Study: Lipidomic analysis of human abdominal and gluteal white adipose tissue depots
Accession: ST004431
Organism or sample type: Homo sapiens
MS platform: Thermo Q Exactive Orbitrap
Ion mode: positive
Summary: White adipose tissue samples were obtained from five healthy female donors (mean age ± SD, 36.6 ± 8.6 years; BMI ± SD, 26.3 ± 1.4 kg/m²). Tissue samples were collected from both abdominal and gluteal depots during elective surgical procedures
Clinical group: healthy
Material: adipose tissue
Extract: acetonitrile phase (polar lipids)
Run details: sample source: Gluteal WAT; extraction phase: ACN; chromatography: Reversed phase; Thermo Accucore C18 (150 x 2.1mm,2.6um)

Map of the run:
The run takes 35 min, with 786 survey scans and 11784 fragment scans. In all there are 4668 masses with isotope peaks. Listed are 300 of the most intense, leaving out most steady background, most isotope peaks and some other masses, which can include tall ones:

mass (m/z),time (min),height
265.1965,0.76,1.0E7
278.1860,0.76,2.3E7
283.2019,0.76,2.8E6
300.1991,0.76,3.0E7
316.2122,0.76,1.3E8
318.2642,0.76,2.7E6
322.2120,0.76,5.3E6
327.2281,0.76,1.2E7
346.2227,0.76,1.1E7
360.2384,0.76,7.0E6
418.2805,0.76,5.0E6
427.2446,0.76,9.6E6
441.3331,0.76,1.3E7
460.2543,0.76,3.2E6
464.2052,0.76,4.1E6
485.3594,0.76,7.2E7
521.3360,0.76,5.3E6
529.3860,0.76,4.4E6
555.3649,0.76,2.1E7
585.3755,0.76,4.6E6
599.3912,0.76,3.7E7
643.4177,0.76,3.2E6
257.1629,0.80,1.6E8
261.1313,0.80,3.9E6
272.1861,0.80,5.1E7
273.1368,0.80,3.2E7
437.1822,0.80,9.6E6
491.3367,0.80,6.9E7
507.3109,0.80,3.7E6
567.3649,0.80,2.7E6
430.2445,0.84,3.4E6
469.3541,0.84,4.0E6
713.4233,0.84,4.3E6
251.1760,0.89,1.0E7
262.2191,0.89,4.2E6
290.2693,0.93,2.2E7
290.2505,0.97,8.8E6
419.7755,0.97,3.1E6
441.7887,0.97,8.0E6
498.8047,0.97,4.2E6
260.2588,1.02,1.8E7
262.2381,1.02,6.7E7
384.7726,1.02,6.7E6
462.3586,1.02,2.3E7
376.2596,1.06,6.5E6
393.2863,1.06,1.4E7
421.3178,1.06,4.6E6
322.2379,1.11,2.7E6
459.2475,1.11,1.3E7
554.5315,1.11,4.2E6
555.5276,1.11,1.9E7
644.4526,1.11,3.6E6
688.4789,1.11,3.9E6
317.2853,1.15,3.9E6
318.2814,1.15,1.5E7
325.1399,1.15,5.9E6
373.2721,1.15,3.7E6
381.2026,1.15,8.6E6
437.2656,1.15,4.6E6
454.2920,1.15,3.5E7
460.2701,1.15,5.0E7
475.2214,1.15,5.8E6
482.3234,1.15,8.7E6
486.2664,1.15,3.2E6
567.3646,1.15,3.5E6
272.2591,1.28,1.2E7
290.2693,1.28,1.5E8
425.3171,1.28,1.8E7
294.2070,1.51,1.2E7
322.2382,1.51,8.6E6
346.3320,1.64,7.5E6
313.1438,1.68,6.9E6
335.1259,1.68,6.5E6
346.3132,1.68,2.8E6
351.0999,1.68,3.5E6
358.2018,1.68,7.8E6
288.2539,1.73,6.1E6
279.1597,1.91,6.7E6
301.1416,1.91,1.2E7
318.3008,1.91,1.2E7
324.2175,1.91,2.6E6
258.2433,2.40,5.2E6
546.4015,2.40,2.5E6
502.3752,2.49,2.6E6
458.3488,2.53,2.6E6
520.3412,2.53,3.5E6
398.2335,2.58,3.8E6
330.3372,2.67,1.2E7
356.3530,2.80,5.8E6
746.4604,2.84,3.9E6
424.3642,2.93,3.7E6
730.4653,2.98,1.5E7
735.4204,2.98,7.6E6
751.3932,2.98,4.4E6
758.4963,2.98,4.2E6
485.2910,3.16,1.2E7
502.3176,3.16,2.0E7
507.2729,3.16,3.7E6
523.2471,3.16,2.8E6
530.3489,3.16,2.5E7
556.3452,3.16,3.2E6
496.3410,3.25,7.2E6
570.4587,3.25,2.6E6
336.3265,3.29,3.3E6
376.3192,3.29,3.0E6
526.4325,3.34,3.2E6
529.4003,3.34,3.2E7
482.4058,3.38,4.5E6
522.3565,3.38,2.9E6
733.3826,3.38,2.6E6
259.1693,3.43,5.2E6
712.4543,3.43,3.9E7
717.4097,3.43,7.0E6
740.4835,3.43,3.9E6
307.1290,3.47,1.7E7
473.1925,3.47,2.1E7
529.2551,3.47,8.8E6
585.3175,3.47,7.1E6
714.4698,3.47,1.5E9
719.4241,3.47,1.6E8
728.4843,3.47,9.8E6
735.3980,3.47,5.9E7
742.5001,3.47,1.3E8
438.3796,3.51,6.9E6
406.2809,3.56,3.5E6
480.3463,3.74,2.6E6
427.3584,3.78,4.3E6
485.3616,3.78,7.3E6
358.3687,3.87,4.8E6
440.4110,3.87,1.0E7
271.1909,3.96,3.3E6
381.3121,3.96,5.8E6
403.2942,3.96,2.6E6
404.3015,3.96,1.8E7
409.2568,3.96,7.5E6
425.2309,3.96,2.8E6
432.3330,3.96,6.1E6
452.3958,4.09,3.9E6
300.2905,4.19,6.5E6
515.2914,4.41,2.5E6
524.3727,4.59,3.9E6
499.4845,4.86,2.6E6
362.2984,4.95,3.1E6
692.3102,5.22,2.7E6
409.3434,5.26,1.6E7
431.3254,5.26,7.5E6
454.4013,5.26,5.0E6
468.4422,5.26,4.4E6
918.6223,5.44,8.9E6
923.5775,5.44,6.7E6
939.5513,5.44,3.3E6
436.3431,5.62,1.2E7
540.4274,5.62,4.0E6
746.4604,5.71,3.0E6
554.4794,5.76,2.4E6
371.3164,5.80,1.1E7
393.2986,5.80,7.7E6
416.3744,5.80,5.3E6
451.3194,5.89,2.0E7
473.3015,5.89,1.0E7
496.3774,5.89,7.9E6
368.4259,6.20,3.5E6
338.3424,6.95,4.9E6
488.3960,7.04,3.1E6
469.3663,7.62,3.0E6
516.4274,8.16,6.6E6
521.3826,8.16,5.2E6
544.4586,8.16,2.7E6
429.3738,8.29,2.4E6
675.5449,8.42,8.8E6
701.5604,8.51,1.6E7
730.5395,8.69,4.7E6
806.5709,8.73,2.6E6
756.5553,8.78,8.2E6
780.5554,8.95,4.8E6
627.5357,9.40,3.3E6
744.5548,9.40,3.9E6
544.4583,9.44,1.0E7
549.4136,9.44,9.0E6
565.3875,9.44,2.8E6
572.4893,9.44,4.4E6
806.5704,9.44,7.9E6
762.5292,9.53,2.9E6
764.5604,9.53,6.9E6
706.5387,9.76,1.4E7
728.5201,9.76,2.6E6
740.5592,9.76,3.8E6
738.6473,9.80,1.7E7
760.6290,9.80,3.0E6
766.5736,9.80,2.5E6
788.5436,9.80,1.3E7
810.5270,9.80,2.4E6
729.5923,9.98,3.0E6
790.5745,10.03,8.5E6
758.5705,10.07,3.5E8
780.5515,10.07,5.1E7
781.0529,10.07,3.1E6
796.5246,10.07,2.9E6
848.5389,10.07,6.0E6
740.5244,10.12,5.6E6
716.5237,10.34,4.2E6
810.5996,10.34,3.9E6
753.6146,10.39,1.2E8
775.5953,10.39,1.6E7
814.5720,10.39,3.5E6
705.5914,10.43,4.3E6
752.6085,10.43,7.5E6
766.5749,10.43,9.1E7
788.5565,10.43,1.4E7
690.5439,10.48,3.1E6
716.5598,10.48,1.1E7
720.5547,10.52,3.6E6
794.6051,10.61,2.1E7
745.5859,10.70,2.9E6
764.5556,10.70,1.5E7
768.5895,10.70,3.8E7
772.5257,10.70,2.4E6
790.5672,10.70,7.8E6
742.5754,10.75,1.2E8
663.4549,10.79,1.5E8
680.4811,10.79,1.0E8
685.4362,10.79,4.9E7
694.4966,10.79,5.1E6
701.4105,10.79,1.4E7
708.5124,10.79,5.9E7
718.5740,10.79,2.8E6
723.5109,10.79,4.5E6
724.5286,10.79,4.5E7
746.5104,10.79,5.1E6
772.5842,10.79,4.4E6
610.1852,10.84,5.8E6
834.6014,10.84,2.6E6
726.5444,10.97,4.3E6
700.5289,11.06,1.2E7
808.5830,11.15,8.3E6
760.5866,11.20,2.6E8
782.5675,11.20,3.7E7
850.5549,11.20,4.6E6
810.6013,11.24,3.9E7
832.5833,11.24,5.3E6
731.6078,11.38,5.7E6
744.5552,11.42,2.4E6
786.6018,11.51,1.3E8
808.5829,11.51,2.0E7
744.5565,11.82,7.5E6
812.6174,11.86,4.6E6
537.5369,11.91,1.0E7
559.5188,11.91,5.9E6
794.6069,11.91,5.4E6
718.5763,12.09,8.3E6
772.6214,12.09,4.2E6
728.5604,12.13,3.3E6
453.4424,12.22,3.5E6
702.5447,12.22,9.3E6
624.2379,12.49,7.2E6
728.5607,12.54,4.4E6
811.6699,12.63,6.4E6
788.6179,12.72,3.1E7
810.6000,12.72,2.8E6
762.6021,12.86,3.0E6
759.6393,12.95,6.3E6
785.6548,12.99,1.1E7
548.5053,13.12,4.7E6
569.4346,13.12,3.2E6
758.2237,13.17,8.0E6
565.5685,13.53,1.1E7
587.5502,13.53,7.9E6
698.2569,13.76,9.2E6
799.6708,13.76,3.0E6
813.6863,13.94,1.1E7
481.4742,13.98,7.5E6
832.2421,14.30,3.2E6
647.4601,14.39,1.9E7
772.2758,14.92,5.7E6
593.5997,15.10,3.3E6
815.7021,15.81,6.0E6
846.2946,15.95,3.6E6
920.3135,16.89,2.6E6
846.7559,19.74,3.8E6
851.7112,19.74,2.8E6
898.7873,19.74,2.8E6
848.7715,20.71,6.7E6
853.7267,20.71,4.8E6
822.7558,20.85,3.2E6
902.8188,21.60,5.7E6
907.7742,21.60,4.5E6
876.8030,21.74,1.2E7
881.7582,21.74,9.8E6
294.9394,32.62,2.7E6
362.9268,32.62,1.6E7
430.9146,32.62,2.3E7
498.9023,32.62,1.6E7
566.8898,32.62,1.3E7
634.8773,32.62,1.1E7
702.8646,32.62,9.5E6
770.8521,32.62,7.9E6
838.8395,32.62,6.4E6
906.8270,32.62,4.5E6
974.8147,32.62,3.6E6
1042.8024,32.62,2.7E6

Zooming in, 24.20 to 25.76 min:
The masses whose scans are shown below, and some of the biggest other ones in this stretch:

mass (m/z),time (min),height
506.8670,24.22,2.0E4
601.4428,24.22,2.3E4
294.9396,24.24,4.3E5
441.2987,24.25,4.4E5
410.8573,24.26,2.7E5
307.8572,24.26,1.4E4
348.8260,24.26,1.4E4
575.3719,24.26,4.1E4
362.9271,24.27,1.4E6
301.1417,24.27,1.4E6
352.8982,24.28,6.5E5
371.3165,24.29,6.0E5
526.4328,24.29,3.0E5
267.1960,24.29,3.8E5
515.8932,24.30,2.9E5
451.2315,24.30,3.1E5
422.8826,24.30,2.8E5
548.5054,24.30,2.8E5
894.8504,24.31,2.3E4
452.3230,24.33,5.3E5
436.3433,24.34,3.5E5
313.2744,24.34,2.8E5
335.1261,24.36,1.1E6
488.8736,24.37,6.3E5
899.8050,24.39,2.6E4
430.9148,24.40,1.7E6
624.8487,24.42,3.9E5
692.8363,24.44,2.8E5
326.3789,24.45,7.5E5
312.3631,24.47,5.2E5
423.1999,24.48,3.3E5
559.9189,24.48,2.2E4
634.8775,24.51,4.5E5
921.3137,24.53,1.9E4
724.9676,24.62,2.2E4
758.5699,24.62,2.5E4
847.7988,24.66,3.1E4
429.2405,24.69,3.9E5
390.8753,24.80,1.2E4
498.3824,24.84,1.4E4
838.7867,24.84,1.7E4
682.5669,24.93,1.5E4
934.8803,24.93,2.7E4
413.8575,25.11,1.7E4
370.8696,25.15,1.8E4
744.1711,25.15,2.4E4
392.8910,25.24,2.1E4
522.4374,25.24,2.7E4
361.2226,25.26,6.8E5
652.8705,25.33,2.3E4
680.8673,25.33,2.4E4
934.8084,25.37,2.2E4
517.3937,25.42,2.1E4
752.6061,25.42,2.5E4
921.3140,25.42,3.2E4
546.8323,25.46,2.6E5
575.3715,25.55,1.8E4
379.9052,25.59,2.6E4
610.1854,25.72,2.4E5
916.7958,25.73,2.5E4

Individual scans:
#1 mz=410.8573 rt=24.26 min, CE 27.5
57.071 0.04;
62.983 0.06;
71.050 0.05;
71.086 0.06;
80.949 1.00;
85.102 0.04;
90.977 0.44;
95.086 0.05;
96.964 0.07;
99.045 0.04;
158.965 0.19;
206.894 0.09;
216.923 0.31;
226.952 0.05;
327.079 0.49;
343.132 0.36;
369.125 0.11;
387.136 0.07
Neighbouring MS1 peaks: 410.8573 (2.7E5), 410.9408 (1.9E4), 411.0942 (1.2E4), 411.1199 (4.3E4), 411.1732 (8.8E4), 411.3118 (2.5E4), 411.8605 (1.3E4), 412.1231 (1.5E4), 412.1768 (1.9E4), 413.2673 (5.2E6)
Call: Reads as salt cluster ion (C4H4O8Cl2Na7+).

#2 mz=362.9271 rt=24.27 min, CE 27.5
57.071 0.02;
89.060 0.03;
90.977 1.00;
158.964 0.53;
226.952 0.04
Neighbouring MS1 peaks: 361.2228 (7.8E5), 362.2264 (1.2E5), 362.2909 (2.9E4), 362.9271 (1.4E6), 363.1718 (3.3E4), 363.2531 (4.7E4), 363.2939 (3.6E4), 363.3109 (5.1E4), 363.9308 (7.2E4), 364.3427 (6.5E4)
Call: Likely salt cluster ion.

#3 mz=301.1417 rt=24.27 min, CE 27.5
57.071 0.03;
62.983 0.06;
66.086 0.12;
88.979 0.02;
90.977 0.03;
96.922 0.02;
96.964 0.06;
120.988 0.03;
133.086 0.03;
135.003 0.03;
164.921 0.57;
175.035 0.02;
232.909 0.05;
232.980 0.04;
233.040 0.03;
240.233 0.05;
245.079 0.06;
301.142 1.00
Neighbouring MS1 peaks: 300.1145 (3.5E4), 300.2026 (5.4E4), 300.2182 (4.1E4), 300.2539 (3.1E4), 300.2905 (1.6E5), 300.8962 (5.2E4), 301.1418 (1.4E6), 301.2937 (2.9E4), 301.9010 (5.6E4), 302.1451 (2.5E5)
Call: Tentative composition C16H22NaO4+.

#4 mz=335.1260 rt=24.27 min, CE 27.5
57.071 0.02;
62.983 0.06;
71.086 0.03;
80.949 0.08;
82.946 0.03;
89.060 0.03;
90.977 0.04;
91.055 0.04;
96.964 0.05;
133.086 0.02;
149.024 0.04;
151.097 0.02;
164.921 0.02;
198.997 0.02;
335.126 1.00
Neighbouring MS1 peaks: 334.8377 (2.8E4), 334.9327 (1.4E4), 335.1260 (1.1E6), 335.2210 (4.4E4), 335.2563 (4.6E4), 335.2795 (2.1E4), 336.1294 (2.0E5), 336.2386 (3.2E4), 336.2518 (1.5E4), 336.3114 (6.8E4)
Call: Ion formula C19H20NaO4+; adduct and structure open. This ion alone may not settle the call.

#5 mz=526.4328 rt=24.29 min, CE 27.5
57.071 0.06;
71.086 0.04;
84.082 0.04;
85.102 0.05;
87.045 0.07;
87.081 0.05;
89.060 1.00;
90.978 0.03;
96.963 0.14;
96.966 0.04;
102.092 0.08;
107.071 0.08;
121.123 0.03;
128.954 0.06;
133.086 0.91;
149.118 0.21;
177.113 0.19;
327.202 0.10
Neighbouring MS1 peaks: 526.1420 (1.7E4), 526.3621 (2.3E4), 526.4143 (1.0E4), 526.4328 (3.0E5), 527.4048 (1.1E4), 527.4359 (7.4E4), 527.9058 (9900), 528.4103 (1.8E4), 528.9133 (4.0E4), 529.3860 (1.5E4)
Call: Ion C27H60NO8+, likely [M+NH4]+ of C27H56O8; structure open.
Ranked candidates for C27H56O8 [M+NH4]+: CCCCCCCCCCCCCOCCOCCOCCOCCOCCOCCOCCO (0.23); CC(C)CCCCCCCCCCOCCOCCOCCOCCOCCOCCOCCO (0.07); CCCCCCCCCCCC(C)OCCOCCOCCOCCOCCOCCOCCO (in silico) (0.04); something else (0.66)
Peaks: 57.071 = C4H9+; 71.086 = C5H11+; 85.102 = C6H13+; 87.045 = C4H7O2+; 87.081 = C5H11O+; 107.071 = C4H11O3+; 149.118 = C7H17O3+; 327.202 = C14H31O8+

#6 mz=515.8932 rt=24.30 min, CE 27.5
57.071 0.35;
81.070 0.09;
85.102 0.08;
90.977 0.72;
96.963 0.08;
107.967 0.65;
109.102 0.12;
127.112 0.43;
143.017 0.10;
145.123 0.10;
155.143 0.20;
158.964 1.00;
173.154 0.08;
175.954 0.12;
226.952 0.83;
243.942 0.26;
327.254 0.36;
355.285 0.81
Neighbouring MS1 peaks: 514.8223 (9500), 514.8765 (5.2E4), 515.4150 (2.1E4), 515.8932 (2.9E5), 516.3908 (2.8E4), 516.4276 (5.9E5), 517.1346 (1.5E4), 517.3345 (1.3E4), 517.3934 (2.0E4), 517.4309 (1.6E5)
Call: Reads as salt cluster ion (C6H6NO15Na8+).

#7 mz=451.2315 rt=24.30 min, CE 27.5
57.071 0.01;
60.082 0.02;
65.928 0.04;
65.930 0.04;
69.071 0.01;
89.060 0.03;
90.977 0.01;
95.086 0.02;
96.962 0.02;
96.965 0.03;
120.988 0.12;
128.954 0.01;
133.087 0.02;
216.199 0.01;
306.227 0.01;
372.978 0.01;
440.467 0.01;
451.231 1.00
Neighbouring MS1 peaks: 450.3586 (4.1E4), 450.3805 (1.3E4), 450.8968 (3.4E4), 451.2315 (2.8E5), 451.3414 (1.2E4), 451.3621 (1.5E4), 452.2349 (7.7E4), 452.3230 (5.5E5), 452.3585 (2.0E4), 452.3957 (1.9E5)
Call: Ion formula C22H36NaO8+; adduct and structure open. This ion alone may not settle the call.

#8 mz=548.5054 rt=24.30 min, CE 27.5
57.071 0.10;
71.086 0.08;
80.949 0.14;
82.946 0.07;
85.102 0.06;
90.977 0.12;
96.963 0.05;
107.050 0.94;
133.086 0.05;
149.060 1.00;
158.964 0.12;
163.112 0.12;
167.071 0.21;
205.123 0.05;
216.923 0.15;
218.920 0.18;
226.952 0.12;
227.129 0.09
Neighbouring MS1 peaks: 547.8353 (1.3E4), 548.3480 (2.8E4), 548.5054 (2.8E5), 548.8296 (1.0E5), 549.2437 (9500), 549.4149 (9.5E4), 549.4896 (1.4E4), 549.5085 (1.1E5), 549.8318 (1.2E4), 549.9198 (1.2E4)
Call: Likely Irganox 1076, CCCCCCCCCCCCCCCCCCOC(=O)CCc1cc(C(C)(C)C)c(O)c(C(C)(C)C)c1 or a close isomer (C35H62O3, [M+NH4]+).
Peaks: 57.071 = C4H9+; 71.086 = C5H11+; 85.102 = C6H13+; 107.050 = C7H7O+; 149.060 = C9H9O2+; 163.112 = C11H15O+; 167.071 = C9H11O3+; 205.123 = C13H17O2+

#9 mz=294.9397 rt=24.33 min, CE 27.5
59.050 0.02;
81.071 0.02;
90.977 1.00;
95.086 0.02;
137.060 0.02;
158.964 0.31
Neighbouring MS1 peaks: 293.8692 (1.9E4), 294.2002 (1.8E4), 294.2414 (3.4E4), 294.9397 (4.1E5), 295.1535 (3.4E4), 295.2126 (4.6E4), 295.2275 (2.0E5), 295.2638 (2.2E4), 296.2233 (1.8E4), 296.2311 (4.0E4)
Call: Likely salt cluster ion.

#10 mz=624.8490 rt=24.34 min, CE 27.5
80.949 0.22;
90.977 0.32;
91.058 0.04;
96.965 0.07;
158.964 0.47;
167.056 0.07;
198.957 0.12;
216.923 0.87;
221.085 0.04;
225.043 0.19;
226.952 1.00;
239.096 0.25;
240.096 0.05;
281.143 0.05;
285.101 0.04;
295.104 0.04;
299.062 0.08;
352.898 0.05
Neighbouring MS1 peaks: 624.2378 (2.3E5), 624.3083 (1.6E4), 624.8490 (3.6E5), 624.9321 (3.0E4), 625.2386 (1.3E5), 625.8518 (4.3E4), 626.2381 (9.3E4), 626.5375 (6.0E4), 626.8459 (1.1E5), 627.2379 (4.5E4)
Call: Likely inorganic or metal-containing ion.

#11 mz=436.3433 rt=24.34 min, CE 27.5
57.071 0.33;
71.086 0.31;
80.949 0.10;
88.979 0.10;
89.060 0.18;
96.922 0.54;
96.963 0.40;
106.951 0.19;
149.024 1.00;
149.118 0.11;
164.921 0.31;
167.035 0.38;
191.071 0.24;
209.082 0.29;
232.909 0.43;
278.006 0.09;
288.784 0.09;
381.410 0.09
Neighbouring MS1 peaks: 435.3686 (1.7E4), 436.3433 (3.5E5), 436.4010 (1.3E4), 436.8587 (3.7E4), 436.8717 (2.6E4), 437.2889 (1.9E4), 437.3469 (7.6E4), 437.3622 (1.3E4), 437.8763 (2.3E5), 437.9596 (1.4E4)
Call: Ion C26H46NO4+, likely [M+NH4]+ of C26H42O4; structure open. Class: Benzene and substituted derivatives. A better scan would help confirm this.
Ranked candidates for C26H42O4 [M+NH4]+: 3-O-pentadecyl 1-O-propyl benzene-1,3-dicarboxylate, CCCCCCCCCCCCCCCOC(=O)c1cccc(C(=O)OCCC)c1 (0.13); CCCCCCCCCCCCCCCOC(=O)c1ccc(C(=O)OCCC)cc1 (in silico) (0.03); something else (0.84)
Peaks: 57.071 = C4H9+; 71.086 = C5H11+; 149.024 = C8H5O3+; 149.118 = C7H17O3+; 167.035 = C8H7O4+; 191.071 = C11H11O3+; 209.082 = C11H13O4+

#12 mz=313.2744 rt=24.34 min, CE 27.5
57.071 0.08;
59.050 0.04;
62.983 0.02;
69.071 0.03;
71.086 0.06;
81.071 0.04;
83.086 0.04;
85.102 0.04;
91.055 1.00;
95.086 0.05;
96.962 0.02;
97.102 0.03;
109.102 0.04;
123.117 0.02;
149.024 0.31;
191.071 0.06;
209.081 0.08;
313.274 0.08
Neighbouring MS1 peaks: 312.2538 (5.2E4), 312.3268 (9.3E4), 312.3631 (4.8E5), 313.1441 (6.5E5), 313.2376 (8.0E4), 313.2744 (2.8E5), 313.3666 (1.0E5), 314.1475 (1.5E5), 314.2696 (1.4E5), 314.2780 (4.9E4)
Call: A weak lead: MG 16:0, C19H38O4, [M+H-H2O]+. The spectrum may be mixed.
Peaks: 57.071 = C4H9+; 59.050 = C3H7O+; 71.086 = C5H11+; 91.055 = C7H7+; 95.086 = C7H11+; 313.274 = precursor

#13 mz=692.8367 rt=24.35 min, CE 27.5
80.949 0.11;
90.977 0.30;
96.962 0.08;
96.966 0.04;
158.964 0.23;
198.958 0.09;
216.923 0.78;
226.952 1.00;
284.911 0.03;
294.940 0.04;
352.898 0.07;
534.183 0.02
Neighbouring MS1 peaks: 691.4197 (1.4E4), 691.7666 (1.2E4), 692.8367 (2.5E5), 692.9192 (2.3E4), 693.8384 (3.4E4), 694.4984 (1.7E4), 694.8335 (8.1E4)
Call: Likely inorganic or metal-containing ion.

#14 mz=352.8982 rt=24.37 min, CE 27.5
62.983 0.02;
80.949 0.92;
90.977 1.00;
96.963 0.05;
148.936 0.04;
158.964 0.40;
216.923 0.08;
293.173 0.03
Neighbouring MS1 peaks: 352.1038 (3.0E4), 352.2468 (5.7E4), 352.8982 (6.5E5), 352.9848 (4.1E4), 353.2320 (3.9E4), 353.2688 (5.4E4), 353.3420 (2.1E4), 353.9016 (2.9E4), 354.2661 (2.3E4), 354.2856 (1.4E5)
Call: Likely inorganic or metal-containing ion.

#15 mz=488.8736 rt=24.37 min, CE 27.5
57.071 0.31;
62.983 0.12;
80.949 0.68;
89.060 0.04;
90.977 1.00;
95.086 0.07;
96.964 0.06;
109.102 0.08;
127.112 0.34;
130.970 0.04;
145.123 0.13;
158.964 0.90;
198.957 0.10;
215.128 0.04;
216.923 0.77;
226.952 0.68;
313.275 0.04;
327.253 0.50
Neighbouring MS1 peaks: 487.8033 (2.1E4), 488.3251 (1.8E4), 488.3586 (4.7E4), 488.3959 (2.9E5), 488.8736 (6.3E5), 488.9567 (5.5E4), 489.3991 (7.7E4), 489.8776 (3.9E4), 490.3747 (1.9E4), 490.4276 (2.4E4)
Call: Likely inorganic or metal-containing ion.

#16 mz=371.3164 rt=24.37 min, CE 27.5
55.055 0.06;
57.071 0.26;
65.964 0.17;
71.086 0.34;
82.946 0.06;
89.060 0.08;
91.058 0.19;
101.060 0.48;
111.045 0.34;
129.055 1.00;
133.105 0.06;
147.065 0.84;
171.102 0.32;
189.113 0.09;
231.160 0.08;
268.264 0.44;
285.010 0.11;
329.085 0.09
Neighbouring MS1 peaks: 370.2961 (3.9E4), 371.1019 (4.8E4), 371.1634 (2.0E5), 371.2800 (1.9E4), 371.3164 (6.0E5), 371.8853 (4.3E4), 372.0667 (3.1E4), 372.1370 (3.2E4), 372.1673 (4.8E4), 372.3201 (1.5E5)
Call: [M+H]+ of C22H42O4; best candidate, uncertain: Di(2-ethylhexyl) adipate, CCCCC(CC)COC(=O)CCCCC(=O)OCC(CC)CCCC.
Ranked candidates for C22H42O4 [M+H]+: Di(2-ethylhexyl) adipate, CCCCC(CC)COC(=O)CCCCC(=O)OCC(CC)CCCC (0.68); Dioctyl adipate, CCCCCCCCOC(=O)CCCCC(=O)OCCCCCCCC (0.08); something else (0.24)
Peaks: 55.055 = C4H7+; 57.071 = C4H9+; 71.086 = C5H11+; 101.060 = C5H9O2+; 111.045 = C6H7O2+; 129.055 = C6H9O3+; 147.065 = C6H11O4+; 171.102 = C9H15O3+; 189.113 = C9H17O4+; 231.160 = C12H23O4+

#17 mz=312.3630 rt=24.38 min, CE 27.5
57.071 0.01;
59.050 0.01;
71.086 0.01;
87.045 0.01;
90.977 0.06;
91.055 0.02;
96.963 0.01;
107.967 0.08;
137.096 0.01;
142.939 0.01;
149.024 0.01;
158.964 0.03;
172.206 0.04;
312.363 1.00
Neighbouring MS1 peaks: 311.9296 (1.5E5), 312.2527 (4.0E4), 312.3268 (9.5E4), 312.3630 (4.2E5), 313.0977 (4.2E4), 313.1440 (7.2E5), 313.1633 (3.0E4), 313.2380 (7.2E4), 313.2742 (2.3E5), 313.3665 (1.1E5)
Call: By mass alone: 172.206 C11H26N+, 91.055 C7H7+, 87.045 C4H7O2+.

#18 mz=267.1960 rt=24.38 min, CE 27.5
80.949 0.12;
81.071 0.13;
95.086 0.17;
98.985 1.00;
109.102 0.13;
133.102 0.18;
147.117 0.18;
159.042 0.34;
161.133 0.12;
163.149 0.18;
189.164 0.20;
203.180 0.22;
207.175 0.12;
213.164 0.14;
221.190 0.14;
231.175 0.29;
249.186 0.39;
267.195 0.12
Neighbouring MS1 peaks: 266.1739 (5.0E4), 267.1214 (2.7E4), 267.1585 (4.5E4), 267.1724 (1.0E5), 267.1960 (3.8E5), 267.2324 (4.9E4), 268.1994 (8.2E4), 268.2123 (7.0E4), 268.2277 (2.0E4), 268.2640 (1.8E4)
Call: Ion formula C16H27O3+; adduct and structure open.
Peaks: 81.071 = C6H9+; 95.086 = C7H11+; 109.102 = C8H13+; 133.102 = C10H13+; 147.117 = C11H15+; 161.133 = C12H17+; 163.149 = C12H19+; 189.164 = C14H21+; 203.180 = C15H23+; 207.175 = C14H23O+; 213.164 = C16H21+; 221.190 = C15H25O+; 231.175 = C16H23O+; 249.186 = C16H25O2+; 267.195 = precursor

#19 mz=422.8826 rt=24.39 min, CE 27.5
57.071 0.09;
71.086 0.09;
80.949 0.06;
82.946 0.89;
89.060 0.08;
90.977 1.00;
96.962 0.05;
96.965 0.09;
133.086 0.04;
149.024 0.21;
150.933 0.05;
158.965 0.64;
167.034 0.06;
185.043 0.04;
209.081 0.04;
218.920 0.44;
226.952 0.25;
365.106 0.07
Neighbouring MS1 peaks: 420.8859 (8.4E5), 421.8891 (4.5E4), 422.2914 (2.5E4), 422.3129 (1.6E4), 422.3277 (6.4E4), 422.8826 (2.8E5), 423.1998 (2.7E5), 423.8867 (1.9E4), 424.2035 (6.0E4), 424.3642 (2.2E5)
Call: Likely inorganic or metal-containing ion. The spectrum may be mixed.

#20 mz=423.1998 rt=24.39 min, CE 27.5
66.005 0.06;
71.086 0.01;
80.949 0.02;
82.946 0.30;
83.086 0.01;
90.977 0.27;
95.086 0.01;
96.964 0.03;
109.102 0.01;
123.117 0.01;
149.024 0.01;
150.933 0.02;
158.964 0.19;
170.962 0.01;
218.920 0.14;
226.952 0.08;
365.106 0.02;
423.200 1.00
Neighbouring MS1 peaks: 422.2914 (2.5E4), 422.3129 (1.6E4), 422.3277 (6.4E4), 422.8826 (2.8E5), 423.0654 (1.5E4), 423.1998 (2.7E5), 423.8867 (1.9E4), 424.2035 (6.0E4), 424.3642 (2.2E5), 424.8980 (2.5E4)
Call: Ion formula C20H32NaO8+; adduct and structure open. This ion alone may not settle the call. The spectrum may be mixed.

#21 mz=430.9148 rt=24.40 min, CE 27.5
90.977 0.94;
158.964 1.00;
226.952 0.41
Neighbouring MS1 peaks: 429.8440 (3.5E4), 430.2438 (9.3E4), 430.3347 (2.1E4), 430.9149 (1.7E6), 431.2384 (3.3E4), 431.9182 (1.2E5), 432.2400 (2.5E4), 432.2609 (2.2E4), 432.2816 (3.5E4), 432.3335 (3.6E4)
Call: Likely salt cluster ion.

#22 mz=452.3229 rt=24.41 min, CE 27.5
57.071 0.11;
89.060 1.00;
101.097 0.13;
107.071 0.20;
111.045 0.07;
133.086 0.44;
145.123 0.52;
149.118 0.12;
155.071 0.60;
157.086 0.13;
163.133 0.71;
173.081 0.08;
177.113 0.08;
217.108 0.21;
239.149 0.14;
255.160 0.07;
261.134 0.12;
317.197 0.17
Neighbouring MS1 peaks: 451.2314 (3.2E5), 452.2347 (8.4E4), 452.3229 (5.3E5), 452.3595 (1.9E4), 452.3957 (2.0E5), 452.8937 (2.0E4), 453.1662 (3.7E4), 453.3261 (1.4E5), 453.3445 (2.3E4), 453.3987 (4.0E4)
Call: Likely Bis[2-(2-butoxyethoxy)ethyl] hexandioate, CCCCOCCOCCOC(=O)CCCCC(=O)OCCOCCOCCCC (C22H42O8, [M+NH4]+).
Ranked candidates for C22H42O8 [M+NH4]+: Bis[2-(2-butoxyethoxy)ethyl] hexandioate, CCCCOCCOCCOC(=O)CCCCC(=O)OCCOCCOCCCC (0.72); something else (0.28)
Peaks: 57.071 = C4H9+ (piece *CCCC); 89.060 = C4H9O2+; 101.097 = C6H13O+ (piece *CCOCCCC); 107.071 = C4H11O3+; 111.045 = C6H7O2+; 133.086 = C6H13O3+; 145.123 = C8H17O2+ (piece *CCOCCOCCCC); 149.118 = C7H17O3+; 155.071 = C8H11O3+; 157.086 = C8H13O3+; 163.133 = C8H19O3+ (piece *OCCOCCOCCCC); 173.081 = C8H13O4+; 177.113 = C8H17O4+; 217.108 = C10H17O5+; 239.149 = C10H23O6+

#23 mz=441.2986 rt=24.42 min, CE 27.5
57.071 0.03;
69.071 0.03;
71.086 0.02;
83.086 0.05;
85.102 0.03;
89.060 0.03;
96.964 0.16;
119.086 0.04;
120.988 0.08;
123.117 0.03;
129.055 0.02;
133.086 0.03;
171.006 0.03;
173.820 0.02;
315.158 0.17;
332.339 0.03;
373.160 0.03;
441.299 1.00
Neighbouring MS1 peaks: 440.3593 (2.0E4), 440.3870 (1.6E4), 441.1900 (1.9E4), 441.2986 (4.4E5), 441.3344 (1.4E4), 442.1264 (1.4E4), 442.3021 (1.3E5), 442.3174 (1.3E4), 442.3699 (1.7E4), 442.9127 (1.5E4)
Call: [M+Na]+ of C26H42O4; a weak lead is Diisononyl phthalate, CC(C)CCCCCCOC(=O)c1ccccc1C(=O)OCCCCCCC(C)C or something close to it.
Peaks: 57.071 = C4H9+; 69.071 = C5H9+; 71.086 = C5H11+; 83.086 = C6H11+; 85.102 = C6H13+; 119.086 = C9H11+; 123.117 = C9H15+; 129.055 = C6H9O3+; 315.158 = C17H24NaO4+; 441.299 = precursor

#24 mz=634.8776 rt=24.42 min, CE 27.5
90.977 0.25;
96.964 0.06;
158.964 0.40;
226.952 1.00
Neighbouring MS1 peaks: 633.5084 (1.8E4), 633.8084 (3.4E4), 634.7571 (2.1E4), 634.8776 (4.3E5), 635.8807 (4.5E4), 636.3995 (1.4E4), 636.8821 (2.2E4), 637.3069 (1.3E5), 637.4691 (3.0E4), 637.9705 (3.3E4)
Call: Likely salt cluster ion.

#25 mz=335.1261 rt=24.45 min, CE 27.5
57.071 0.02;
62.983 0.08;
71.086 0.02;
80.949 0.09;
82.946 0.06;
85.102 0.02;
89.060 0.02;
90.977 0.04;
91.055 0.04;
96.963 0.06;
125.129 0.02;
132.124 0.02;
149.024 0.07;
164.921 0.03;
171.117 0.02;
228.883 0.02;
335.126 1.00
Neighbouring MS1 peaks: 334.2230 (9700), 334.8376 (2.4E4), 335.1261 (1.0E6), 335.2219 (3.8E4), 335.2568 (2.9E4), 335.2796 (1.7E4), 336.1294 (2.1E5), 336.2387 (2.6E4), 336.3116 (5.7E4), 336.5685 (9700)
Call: Ion formula C19H20NaO4+; adduct and structure open. This ion alone may not settle the call.

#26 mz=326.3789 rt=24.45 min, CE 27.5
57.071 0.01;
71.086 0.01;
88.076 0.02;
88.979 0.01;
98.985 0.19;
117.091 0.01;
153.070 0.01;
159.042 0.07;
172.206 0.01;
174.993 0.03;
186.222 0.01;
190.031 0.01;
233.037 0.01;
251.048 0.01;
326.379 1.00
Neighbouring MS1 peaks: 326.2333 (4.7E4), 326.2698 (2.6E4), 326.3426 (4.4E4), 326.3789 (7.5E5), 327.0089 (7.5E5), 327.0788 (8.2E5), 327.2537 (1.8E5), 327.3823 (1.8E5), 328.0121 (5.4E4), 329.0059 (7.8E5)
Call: Tentative composition C22H48N+.

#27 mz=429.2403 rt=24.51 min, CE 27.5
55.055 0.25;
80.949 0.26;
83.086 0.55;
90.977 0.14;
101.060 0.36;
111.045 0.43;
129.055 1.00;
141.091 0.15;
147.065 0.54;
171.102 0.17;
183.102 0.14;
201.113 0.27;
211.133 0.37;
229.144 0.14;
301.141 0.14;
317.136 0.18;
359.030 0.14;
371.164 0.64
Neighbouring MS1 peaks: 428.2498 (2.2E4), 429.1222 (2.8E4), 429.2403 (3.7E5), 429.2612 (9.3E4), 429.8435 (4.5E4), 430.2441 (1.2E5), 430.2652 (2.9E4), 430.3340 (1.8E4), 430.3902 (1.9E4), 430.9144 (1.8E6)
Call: Reads as magnesium adduct ion (MgC14H37N4O9+).

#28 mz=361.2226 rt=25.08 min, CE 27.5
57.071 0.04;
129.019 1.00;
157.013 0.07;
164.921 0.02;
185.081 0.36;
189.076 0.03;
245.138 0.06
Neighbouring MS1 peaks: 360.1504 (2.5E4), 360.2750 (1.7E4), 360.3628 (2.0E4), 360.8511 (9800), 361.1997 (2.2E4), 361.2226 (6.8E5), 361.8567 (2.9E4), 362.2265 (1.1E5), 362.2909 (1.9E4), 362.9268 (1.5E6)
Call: Likely Tributyl citrate, CCCCOC(=O)CC(O)(CC(=O)OCCCC)C(=O)OCCCC (C18H32O7, [M+H]+). Class: Carboxylic acids and derivatives.
Ranked candidates for C18H32O7 [M+H]+: Tributyl citrate, CCCCOC(=O)CC(O)(CC(=O)OCCCC)C(=O)OCCCC (0.83); tris(2-methylpropyl) 2-hydroxypropane-1,2,3-tricarboxylate, CC(C)COC(=O)CC(O)(CC(=O)OCC(C)C)C(=O)OCC(C)C (0.05); something else (0.12)
Peaks: 129.019 = C5H5O4+; 157.013 = C6H5O5+; 185.081 = C9H13O4+; 245.138 = C12H21O5+ (piece *C(O)(CC(=O)OCCCC)C(=O)OCCCC)

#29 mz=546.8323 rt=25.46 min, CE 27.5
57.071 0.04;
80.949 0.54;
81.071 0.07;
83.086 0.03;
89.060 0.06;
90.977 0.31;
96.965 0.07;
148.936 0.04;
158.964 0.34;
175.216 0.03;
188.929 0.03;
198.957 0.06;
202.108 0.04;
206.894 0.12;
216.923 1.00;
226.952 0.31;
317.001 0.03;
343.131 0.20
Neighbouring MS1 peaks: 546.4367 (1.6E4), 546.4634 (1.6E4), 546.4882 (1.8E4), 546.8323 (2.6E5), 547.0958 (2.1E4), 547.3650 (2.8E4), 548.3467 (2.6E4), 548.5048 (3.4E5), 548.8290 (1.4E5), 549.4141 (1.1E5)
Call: Likely inorganic or metal-containing ion.

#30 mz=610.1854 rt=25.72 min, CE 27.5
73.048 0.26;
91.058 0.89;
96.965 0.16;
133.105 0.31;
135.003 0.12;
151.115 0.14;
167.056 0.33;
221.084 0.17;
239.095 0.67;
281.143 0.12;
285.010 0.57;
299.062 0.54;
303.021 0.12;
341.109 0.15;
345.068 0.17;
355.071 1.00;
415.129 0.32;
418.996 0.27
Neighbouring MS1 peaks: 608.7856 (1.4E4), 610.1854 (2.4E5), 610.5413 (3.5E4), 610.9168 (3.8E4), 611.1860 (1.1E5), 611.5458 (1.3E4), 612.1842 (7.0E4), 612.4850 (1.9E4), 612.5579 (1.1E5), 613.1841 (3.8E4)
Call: Likely siloxane background ion.

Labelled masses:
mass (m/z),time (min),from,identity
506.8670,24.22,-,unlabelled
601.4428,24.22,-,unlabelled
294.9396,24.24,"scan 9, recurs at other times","probably a salt cluster ion (perhaps background, or a peak's tail)"
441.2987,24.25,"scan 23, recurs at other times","tentatively Diisononyl phthalate or an isomer, C26H42O4 [M+Na]+, usually a lab contaminant (perhaps background, or a peak's tail)"
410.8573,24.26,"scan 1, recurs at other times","probably a salt cluster ion (perhaps background, or a peak's tail)"
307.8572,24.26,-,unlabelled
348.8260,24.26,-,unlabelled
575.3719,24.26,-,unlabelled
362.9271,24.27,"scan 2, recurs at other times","probably a salt cluster ion (perhaps background, or a peak's tail)"
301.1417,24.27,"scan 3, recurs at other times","tentatively C16H22NaO4+ (perhaps background, or a peak's tail)"
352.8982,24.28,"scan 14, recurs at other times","probably an inorganic or metal-containing ion (perhaps background, or a peak's tail)"
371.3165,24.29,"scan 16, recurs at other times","tentatively Di(2-ethylhexyl) adipate, C22H42O4 [M+H]+, usually a lab contaminant (perhaps background, or a peak's tail)"
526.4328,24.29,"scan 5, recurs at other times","probably C27H56O8 [M+NH4]+ (perhaps background, or a peak's tail)"
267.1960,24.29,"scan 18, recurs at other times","C16H27O3+ (perhaps background, or a peak's tail)"
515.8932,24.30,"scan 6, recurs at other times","probably a salt cluster ion (perhaps background, or a peak's tail)"
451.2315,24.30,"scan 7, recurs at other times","probably C22H36NaO8+ (perhaps background, or a peak's tail)"
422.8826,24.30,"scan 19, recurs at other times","probably an inorganic or metal-containing ion (perhaps background, or a peak's tail)"
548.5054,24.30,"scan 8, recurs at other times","likely Irganox 1076 or an isomer, C35H62O3 [M+NH4]+, usually a lab contaminant (perhaps background, or a peak's tail)"
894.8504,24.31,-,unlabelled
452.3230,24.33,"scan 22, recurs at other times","likely Bis[2-(2-butoxyethoxy)ethyl] hexandioate, C22H42O8 [M+NH4]+, usually a lab contaminant (perhaps background, or a peak's tail)"
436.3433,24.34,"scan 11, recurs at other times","probably C26H42O4 [M+NH4]+ (perhaps background, or a peak's tail)"
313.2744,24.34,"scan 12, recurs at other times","tentatively MG 16:0, C19H38O4 [M+H-H2O]+ (the spectrum may be mixed) (perhaps background, or a peak's tail)"
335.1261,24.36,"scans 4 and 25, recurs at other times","probably C19H20NaO4+ (perhaps background, or a peak's tail)"
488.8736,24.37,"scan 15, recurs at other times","probably an inorganic or metal-containing ion (perhaps background, or a peak's tail)"
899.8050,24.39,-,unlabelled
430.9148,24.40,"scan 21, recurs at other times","probably a salt cluster ion (perhaps background, or a peak's tail)"
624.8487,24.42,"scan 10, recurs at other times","probably an inorganic or metal-containing ion (perhaps background, or a peak's tail)"
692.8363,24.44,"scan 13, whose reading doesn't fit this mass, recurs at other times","unlabelled (perhaps background, or a peak's tail)"
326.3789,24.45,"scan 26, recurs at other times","tentatively C22H48N+ (perhaps background, or a peak's tail)"
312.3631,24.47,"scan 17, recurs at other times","unlabelled (perhaps background, or a peak's tail)"
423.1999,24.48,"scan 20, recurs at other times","probably C20H32NaO8+ (the spectrum may be mixed) (perhaps background, or a peak's tail)"
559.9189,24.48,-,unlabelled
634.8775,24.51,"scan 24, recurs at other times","probably a salt cluster ion (perhaps background, or a peak's tail)"
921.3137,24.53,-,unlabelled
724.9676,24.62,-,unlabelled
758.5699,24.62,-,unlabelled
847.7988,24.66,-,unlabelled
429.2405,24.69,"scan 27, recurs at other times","probably a magnesium adduct ion (perhaps background, or a peak's tail)"
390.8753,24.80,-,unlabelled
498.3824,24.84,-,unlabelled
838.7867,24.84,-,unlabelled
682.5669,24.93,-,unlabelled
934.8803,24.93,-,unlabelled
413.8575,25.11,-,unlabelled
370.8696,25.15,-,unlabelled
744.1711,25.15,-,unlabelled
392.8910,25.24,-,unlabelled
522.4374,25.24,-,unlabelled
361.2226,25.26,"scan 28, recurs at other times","likely Tributyl citrate, C18H32O7 [M+H]+, usually a lab contaminant (perhaps background, or a peak's tail)"
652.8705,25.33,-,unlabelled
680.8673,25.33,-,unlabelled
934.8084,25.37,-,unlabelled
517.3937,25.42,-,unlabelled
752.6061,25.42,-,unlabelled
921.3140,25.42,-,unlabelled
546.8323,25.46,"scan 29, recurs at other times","probably an inorganic or metal-containing ion (perhaps background, or a peak's tail)"
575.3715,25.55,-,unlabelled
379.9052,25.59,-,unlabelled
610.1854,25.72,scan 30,probably a siloxane background ion
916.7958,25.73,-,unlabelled